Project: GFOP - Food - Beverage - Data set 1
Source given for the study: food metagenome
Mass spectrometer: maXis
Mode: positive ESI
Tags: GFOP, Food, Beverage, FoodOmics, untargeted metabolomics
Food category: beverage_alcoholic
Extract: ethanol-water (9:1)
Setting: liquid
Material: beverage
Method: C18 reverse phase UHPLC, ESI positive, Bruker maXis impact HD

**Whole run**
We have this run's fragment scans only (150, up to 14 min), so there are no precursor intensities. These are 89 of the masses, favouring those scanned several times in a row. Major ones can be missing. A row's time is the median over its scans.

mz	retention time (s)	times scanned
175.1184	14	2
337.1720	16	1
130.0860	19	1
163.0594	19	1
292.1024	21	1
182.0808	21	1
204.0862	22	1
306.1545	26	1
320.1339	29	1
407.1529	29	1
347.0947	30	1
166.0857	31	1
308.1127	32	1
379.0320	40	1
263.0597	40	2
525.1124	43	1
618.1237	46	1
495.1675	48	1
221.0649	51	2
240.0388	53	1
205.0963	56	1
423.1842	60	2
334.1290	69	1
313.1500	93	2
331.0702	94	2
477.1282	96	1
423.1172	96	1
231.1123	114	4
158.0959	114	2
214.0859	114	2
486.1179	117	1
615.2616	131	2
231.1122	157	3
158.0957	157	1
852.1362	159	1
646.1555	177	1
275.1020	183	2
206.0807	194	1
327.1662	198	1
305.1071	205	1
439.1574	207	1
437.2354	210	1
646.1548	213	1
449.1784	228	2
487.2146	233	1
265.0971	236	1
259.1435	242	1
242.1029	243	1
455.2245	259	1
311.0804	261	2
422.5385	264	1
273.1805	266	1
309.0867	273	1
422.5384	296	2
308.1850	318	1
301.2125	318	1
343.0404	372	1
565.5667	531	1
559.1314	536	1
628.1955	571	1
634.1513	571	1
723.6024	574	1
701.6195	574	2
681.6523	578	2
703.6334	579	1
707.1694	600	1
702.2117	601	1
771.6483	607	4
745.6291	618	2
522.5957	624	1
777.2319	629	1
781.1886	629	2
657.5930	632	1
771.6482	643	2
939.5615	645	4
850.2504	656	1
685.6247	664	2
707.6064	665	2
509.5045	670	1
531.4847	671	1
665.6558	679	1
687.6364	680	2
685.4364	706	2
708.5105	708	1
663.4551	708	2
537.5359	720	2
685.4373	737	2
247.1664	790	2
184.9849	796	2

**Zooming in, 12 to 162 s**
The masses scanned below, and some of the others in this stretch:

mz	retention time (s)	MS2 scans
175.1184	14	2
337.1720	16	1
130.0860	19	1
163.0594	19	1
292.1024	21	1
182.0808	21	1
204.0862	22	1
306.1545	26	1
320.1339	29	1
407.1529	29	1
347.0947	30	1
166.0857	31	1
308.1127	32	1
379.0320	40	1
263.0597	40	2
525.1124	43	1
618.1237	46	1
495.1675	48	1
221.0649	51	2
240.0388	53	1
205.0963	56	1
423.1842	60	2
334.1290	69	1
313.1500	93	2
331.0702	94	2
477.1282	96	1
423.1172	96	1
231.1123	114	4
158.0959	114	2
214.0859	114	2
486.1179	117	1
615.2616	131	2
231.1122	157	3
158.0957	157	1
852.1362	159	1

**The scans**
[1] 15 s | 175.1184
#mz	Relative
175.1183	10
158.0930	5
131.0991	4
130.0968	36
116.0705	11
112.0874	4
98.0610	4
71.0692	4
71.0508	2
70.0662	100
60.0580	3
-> The ion is C6H15N4O2+. A better scan would help confirm this.

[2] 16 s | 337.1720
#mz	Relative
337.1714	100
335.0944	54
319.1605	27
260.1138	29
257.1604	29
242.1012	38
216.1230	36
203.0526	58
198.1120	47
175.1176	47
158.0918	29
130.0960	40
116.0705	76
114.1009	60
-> Ion C12H25N4O7+, likely [M+H]+ of C12H24N4O7; structure open. A better scan would help confirm this.
Candidates for C12H24N4O7 [M+H]+, with the chance of each: N2-Fructopyranosylarginine, N=C(N)NCCCC(NCC1(O)OCC(O)C(O)C1O)C(=O)O, p=0.14; NC(N)=NCCCC(NC(C=O)C(O)C(O)C(O)CO)C(=O)O (in silico), p=0.06; NC(N)=NCCCC(NC1C(O)OC(CO)C(O)C1O)C(=O)O, p=0.05; NC(N)=NCCCC(NCC(=O)C(O)C(O)C(O)CO)C(=O)O, p=0.05; other, p=0.70
Peaks: 337.1714 = C12H25N4O7+ precursor; 319.1605 = C12H23N4O6+ (H2O lost); 257.1604 = C11H21N4O3+ (CH4O4 lost); 242.1012 = C11H16NO5+; 216.1230 = C10H18NO4+; 203.0526 = C6H9N3O5+•; 198.1120 = C10H16NO3+; 175.1176 = C6H15N4O2+; 158.0918 = C6H12N3O2+; 116.0705 = C5H10NO2+

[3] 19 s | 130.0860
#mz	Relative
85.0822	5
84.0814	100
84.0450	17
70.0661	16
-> Ion C6H12NO2+, likely [M+H]+ of C6H11NO2; structure open. Likely class: Carboxylic acids and derivatives. A better scan would help confirm this.
Candidates for C6H11NO2 [M+H]+, with the chance of each: Pipecolic acid, O=C(O)C1CCCCN1, p=0.17; N-Methyl-L-proline, CN1CCCC1C(=O)O, p=0.04; cycloleucine, NC1(C(=O)O)CCCC1, p=0.03; other, p=0.76
Peaks: 84.0814 = C5H10N+ (CH2O2 lost); 84.0450 = C4H6NO+ (C2H6O lost)

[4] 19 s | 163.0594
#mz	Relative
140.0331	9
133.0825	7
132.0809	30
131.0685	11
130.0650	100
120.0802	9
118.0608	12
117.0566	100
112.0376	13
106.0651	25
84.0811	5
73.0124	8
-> The ion is C6H11O5+. Some main peaks are unassigned, so the spectrum may be mixed.

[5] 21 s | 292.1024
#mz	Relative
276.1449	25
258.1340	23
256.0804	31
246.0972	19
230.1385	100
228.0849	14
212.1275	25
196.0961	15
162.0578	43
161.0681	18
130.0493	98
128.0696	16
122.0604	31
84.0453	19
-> Ion C11H18NO8+, likely [M+H]+ of C11H17NO8; structure open.

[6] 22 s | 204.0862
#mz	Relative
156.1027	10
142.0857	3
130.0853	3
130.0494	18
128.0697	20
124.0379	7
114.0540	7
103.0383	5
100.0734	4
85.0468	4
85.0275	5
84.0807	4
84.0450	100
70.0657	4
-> Ion C8H14NO5+, likely [M+H]+ of C8H13NO5; structure open.
Peaks: 130.0494 = C5H8NO3+ (C3H6O2 lost); 128.0697 = C6H10NO2+ (C2H4O3 lost); 114.0540 = C5H8NO2+ (C3H6O3 lost); 103.0383 = C4H7O3+; 85.0275 = C4H5O2+; 84.0450 = C4H6NO+

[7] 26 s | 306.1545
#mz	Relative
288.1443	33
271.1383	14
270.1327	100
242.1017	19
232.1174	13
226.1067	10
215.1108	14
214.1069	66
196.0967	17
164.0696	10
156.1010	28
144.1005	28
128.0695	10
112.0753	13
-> Ion C13H24NO7+, likely [M+H]+ of C13H23NO7; structure open. Likely class: Carboxylic acids and derivatives.
Candidates for C13H23NO7 [M+H]+, with the chance of each: CCOC(=O)C1CCCN1CC(=O)C(O)C(O)C(O)CO (in silico), p=0.15; CCOC(=O)C1CCCN1CC1(O)OC(CO)C(O)C1O (in silico), p=0.03; CCOC(=O)C1CCCN1CC1(O)OCC(O)C(O)C1O (in silico), p=0.03; other, p=0.79
Peaks: 288.1443 = C13H22NO6+ (H2O lost); 270.1327 = C13H20NO5+ (2 H2O lost); 242.1017 = C11H16NO5+; 232.1174 = C10H18NO5+ (C3H6O2 lost); 226.1067 = C11H16NO4+; 214.1069 = C10H16NO4+ (C3H8O3 lost); 196.0967 = C10H14NO3+; 164.0696 = C9H10NO2+; 156.1010 = C8H14NO2+; 144.1005 = C7H14NO2+; 128.0695 = C6H10NO2+; 112.0753 = C6H10NO+

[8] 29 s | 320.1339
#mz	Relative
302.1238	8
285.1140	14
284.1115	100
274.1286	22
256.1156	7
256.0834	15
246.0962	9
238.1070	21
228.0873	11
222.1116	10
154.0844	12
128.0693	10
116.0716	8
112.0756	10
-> Ion C13H22NO8+, likely [M+H]+ of C13H21NO8; structure open.
Candidates for C13H21NO8 [M+H]+, with the chance of each: CCOC(=O)C1CCCN1C(=O)C1OC(O)C(O)C(O)C1O (in silico), p=0.15; other, p=0.85
Peaks: 284.1115 = C13H18NO6+ (2 H2O lost); 274.1286 = C12H20NO6+ (CH2O2 lost); 246.0962 = C10H16NO6+ (C3H6O2 lost); 238.1070 = C12H16NO4+; 222.1116 = C12H16NO3+; 128.0693 = C6H10NO2+; 112.0756 = C6H10NO+

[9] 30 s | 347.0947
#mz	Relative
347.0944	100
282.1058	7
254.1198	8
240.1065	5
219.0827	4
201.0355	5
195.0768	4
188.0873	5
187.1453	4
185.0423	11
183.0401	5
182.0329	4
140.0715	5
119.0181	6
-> Tentative composition C12H20NaO10+.

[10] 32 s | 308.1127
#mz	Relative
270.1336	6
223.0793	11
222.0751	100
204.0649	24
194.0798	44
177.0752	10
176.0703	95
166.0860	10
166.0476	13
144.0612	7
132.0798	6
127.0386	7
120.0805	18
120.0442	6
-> Tentative composition C15H18NO6+.
Peaks: 222.0751 = C11H12NO4+ (C4H6O2 lost); 204.0649 = C11H10NO3+; 194.0798 = C10H12NO3+; 176.0703 = C10H10NO2+; 166.0860 = C9H12NO2+; 132.0798 = C9H10N+; 127.0386 = C6H7O3+; 120.0805 = C8H10N+; 120.0442 = C7H6NO+

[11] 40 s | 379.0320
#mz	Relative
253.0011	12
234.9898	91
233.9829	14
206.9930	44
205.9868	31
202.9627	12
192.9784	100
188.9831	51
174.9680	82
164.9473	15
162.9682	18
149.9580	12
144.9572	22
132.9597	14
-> Reads as inorganic or metal-containing ion.

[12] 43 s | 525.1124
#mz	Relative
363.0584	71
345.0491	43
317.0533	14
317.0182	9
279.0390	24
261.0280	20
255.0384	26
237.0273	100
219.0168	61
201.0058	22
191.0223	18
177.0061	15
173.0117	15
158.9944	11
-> Mass differences fit C6H10O5 to 363.0584, C6H12O6 to 345.0491, C12H20O10 to 201.0058.

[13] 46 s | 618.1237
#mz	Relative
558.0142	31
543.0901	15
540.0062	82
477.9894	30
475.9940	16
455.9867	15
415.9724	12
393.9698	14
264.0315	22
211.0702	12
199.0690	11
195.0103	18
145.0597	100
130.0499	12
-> Mass differences fit C2H5NO2 to 543.0901. Small ions: 145.0597 C5H9N2O3+, 130.0499 C5H8NO3+.

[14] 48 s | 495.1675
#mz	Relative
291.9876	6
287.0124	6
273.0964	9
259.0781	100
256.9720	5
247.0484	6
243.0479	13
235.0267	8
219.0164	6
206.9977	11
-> Unknown.

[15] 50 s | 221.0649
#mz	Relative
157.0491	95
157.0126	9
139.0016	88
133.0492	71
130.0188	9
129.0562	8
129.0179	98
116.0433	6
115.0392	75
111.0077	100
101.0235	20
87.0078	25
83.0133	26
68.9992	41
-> Ion C8H13O7+, likely [M+H]+ of C8H12O7; structure open. Likely class: Carboxylic acids and derivatives.
Candidates for C8H12O7 [M+H]+, with the chance of each: 2-(2-ethoxy-2-oxoethyl)-2-hydroxybutanedioic acid, CCOC(=O)CC(O)(CC(=O)O)C(=O)O, p=0.40; Citronensauredimethylester, COC(=O)CC(O)(CC(=O)OC)C(=O)O, p=0.04; 3-ethoxycarbonyl-3-hydroxypentanedioic acid, CCOC(=O)C(O)(CC(=O)O)CC(=O)O, p=0.03; other, p=0.53
Peaks: 157.0491 = C7H9O4+ (CH2O2 + H2O lost); 157.0126 = C6H5O5+; 133.0492 = C5H9O4+ (C3H4O3 lost); 129.0179 = C5H5O4+ (C3H8O3 lost); 115.0392 = C5H7O3+; 111.0077 = C5H3O3+; 101.0235 = C4H5O3+; 87.0078 = C3H3O3+; 83.0133 = C4H3O2+

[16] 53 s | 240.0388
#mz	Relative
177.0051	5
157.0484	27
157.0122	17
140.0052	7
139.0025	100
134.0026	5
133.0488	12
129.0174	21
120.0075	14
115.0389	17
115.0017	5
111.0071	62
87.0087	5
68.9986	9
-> Small ions: 111.0071 C5H3O3+.

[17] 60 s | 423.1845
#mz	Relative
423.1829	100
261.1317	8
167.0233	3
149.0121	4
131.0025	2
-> Tentative composition C17H28N4NaO7+. Another ion of the same compound would help confirm this.
Peaks: 423.1829 = C17H28N4NaO7+ precursor; 261.1317 = C11H18N4NaO2+

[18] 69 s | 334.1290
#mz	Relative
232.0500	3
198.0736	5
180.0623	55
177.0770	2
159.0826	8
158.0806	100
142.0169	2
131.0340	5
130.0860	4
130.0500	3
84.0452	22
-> Ranked ion formulas (unconfirmed): C12H25NNaO6S+, score 0.09. Small ions: 158.0806 C7H12NO3+.

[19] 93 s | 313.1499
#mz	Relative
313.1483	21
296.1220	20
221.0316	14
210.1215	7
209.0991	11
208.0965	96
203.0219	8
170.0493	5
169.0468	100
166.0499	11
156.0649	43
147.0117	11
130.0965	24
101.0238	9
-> Mass differences fit NH3 to 296.1220. Small ions: 156.0649 C7H10NO3+.

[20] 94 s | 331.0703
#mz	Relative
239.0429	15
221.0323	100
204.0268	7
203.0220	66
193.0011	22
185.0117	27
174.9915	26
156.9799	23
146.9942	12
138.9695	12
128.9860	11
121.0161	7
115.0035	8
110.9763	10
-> Reads as metal adduct ion.

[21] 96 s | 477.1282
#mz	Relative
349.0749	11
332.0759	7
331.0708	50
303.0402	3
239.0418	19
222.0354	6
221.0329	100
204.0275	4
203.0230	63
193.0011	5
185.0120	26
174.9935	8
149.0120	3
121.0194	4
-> Reads as metal adduct ion.

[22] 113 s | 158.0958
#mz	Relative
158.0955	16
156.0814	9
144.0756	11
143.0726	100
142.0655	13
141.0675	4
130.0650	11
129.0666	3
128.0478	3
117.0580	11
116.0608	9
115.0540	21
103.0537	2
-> The ion is C11H12N+. Possibly formed in the source.
Peaks: 158.0955 = C11H12N+ precursor; 143.0726 = C10H9N+•; 142.0655 = C10H8N+ (CH4 lost); 130.0650 = C9H8N+ (C2H4 lost); 115.0540 = C9H7+ (C2H5N lost)

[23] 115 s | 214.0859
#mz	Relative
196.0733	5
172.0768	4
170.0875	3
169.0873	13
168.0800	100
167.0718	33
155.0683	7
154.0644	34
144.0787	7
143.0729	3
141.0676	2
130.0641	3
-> Ion C13H12NO2+, likely [M+H]+ of C13H11NO2; structure open.
Candidates for C13H11NO2 [M+H]+, with the chance of each: 5-(1H-indol-3-yl)penta-2,4-dienoic acid, O=C(O)C=CC=Cc1c[nH]c2ccccc12, p=0.05; 2-(3H-pyrrolo[1,2-a]indol-3-yl)acetic acid, O=C(O)CC1C=Cn2c1cc1ccccc12, p=0.05; other, p=0.90
Peaks: 169.0873 = C12H11N+•; 168.0800 = C12H10N+ (CH2O2 lost); 167.0718 = C12H9N+•; 154.0644 = C11H8N+ (C2H4O2 lost)

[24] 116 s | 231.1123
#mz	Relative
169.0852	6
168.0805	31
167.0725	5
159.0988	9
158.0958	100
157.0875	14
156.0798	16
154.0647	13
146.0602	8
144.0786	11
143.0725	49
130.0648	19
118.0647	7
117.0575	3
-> [M+H]+, C13H14N2O2, c12c([nH]c3ccccc13)C(C)NC(C(=O)O)C2, Tetrahydroharman-3-carboxylic acid [level 2]. Compound class: Harmala alkaloids.
Peaks: 168.0805 = C12H10N+ (CH5NO2 lost); 158.0958 = C11H12N+ (C2H3NO2 lost); 157.0875 = C11H11N+•; 156.0798 = C11H10N+ (C2H5NO2 lost); 154.0647 = C11H8N+ (C2H7NO2 lost); 146.0602 = C9H8NO+ (C4H7NO lost); 143.0725 = C10H9N+•; 130.0648 = C9H8N+ indolylmethyl (quinolinium); 118.0647 = C8H8N+

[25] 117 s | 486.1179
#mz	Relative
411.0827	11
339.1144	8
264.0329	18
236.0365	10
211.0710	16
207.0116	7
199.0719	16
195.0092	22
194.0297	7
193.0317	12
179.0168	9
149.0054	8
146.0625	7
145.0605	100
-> Ion C19H24N3O10S+, likely [M+H]+ of C19H23N3O10S; structure open. Likely class: Carboxylic acids and derivatives.
Peaks: 236.0365 = C11H10NO3S+; 211.0710 = C9H11N2O4+; 195.0092 = C7H5N3O2S+•; 194.0297 = C5H8NO7+; 193.0317 = C10H9O2S+; 149.0054 = C8H5OS+; 145.0605 = C5H9N2O3+

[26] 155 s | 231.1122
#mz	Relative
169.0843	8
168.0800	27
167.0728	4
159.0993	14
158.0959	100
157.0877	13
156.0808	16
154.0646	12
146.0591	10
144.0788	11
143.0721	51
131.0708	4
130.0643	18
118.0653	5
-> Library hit: Tetrahydroharman-3-carboxylic acid; C13H14N2O2; [M+H]+; CC1NC(C(=O)O)Cc2c1[nH]c1ccccc21. Belongs to Alkaloids and derivatives / Harmala alkaloids.
Peaks: 168.0800 = C12H10N+ (CH5NO2 lost); 158.0959 = C11H12N+ (C2H3NO2 lost); 157.0877 = C11H11N+•; 156.0808 = C11H10N+ (C2H5NO2 lost); 154.0646 = C11H8N+ (C2H7NO2 lost); 146.0591 = C9H8NO+ (C4H7NO lost); 143.0721 = C10H9N+•; 130.0643 = C9H8N+ indolylmethyl (quinolinium); 118.0653 = C8H8N+

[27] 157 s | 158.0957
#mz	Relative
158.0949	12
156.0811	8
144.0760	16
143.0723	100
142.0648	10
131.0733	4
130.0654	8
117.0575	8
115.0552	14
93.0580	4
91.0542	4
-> The ion is C11H12N+. Possibly formed in the source.
Peaks: 158.0949 = C11H12N+ precursor; 143.0723 = C10H9N+•; 142.0648 = C10H8N+ (CH4 lost); 130.0654 = C9H8N+ (C2H4 lost)

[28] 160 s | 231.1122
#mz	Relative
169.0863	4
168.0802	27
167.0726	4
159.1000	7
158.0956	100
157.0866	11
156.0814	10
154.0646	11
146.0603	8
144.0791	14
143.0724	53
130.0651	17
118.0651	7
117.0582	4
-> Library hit: Tetrahydroharman-3-carboxylic acid; C13H14N2O2; [M+H]+; OC(=O)C1Cc2c([nH]c3ccccc23)C(C)N1.
Peaks: 168.0802 = C12H10N+ (CH5NO2 lost); 158.0956 = C11H12N+ (C2H3NO2 lost); 154.0646 = C11H8N+ (C2H7NO2 lost); 146.0603 = C9H8NO+ (C4H7NO lost); 143.0724 = C10H9N+•; 130.0651 = C9H8N+ indolylmethyl (quinolinium); 118.0651 = C8H8N+

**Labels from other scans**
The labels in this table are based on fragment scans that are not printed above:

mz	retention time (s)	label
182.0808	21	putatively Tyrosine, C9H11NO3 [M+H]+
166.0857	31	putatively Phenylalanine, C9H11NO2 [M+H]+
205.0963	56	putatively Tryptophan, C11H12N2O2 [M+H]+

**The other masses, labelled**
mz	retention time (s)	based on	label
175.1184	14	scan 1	probably C6H15N4O2+
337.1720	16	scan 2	probably C12H24N4O7 [M+H]+
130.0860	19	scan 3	probably C6H11NO2 [M+H]+
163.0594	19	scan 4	probably C6H11O5+ (the spectrum may be mixed)
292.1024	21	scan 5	probably C11H17NO8 [M+H]+
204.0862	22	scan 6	probably C8H13NO5 [M+H]+
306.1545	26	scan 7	probably C13H23NO7 [M+H]+
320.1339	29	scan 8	probably C13H21NO8 [M+H]+
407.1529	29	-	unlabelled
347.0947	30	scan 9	tentatively C12H20NaO10+
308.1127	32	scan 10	tentatively C15H18NO6+
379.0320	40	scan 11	probably an inorganic or metal-containing ion
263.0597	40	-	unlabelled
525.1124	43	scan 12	unlabelled
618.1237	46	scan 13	unlabelled
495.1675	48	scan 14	unlabelled
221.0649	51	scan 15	probably C8H12O7 [M+H]+
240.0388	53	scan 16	unlabelled
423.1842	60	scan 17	tentatively C17H28N4NaO7+
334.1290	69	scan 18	unlabelled
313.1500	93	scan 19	unlabelled
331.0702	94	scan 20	probably a metal adduct ion
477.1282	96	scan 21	probably a metal adduct ion
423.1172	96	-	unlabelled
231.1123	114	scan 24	putatively Tetrahydroharman-3-carboxylic acid, C13H14N2O2 [M+H]+
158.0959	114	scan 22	C11H12N+
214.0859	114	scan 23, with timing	probably [M+H-NH3]+ of the molecule that gives 231.1123 (putatively Tetrahydroharman-3-carboxylic acid)
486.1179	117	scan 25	probably C19H23N3O10S [M+H]+
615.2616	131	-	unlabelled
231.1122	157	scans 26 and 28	putatively Tetrahydroharman-3-carboxylic acid, C13H14N2O2 [M+H]+
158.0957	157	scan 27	C11H12N+
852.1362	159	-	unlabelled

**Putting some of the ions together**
- At 114 s, 2 masses probably come from one molecule, putatively Tetrahydroharman-3-carboxylic acid (C13H14N2O2): 231.1123 [M+H]+ and 214.0859 [M+H-NH3]+.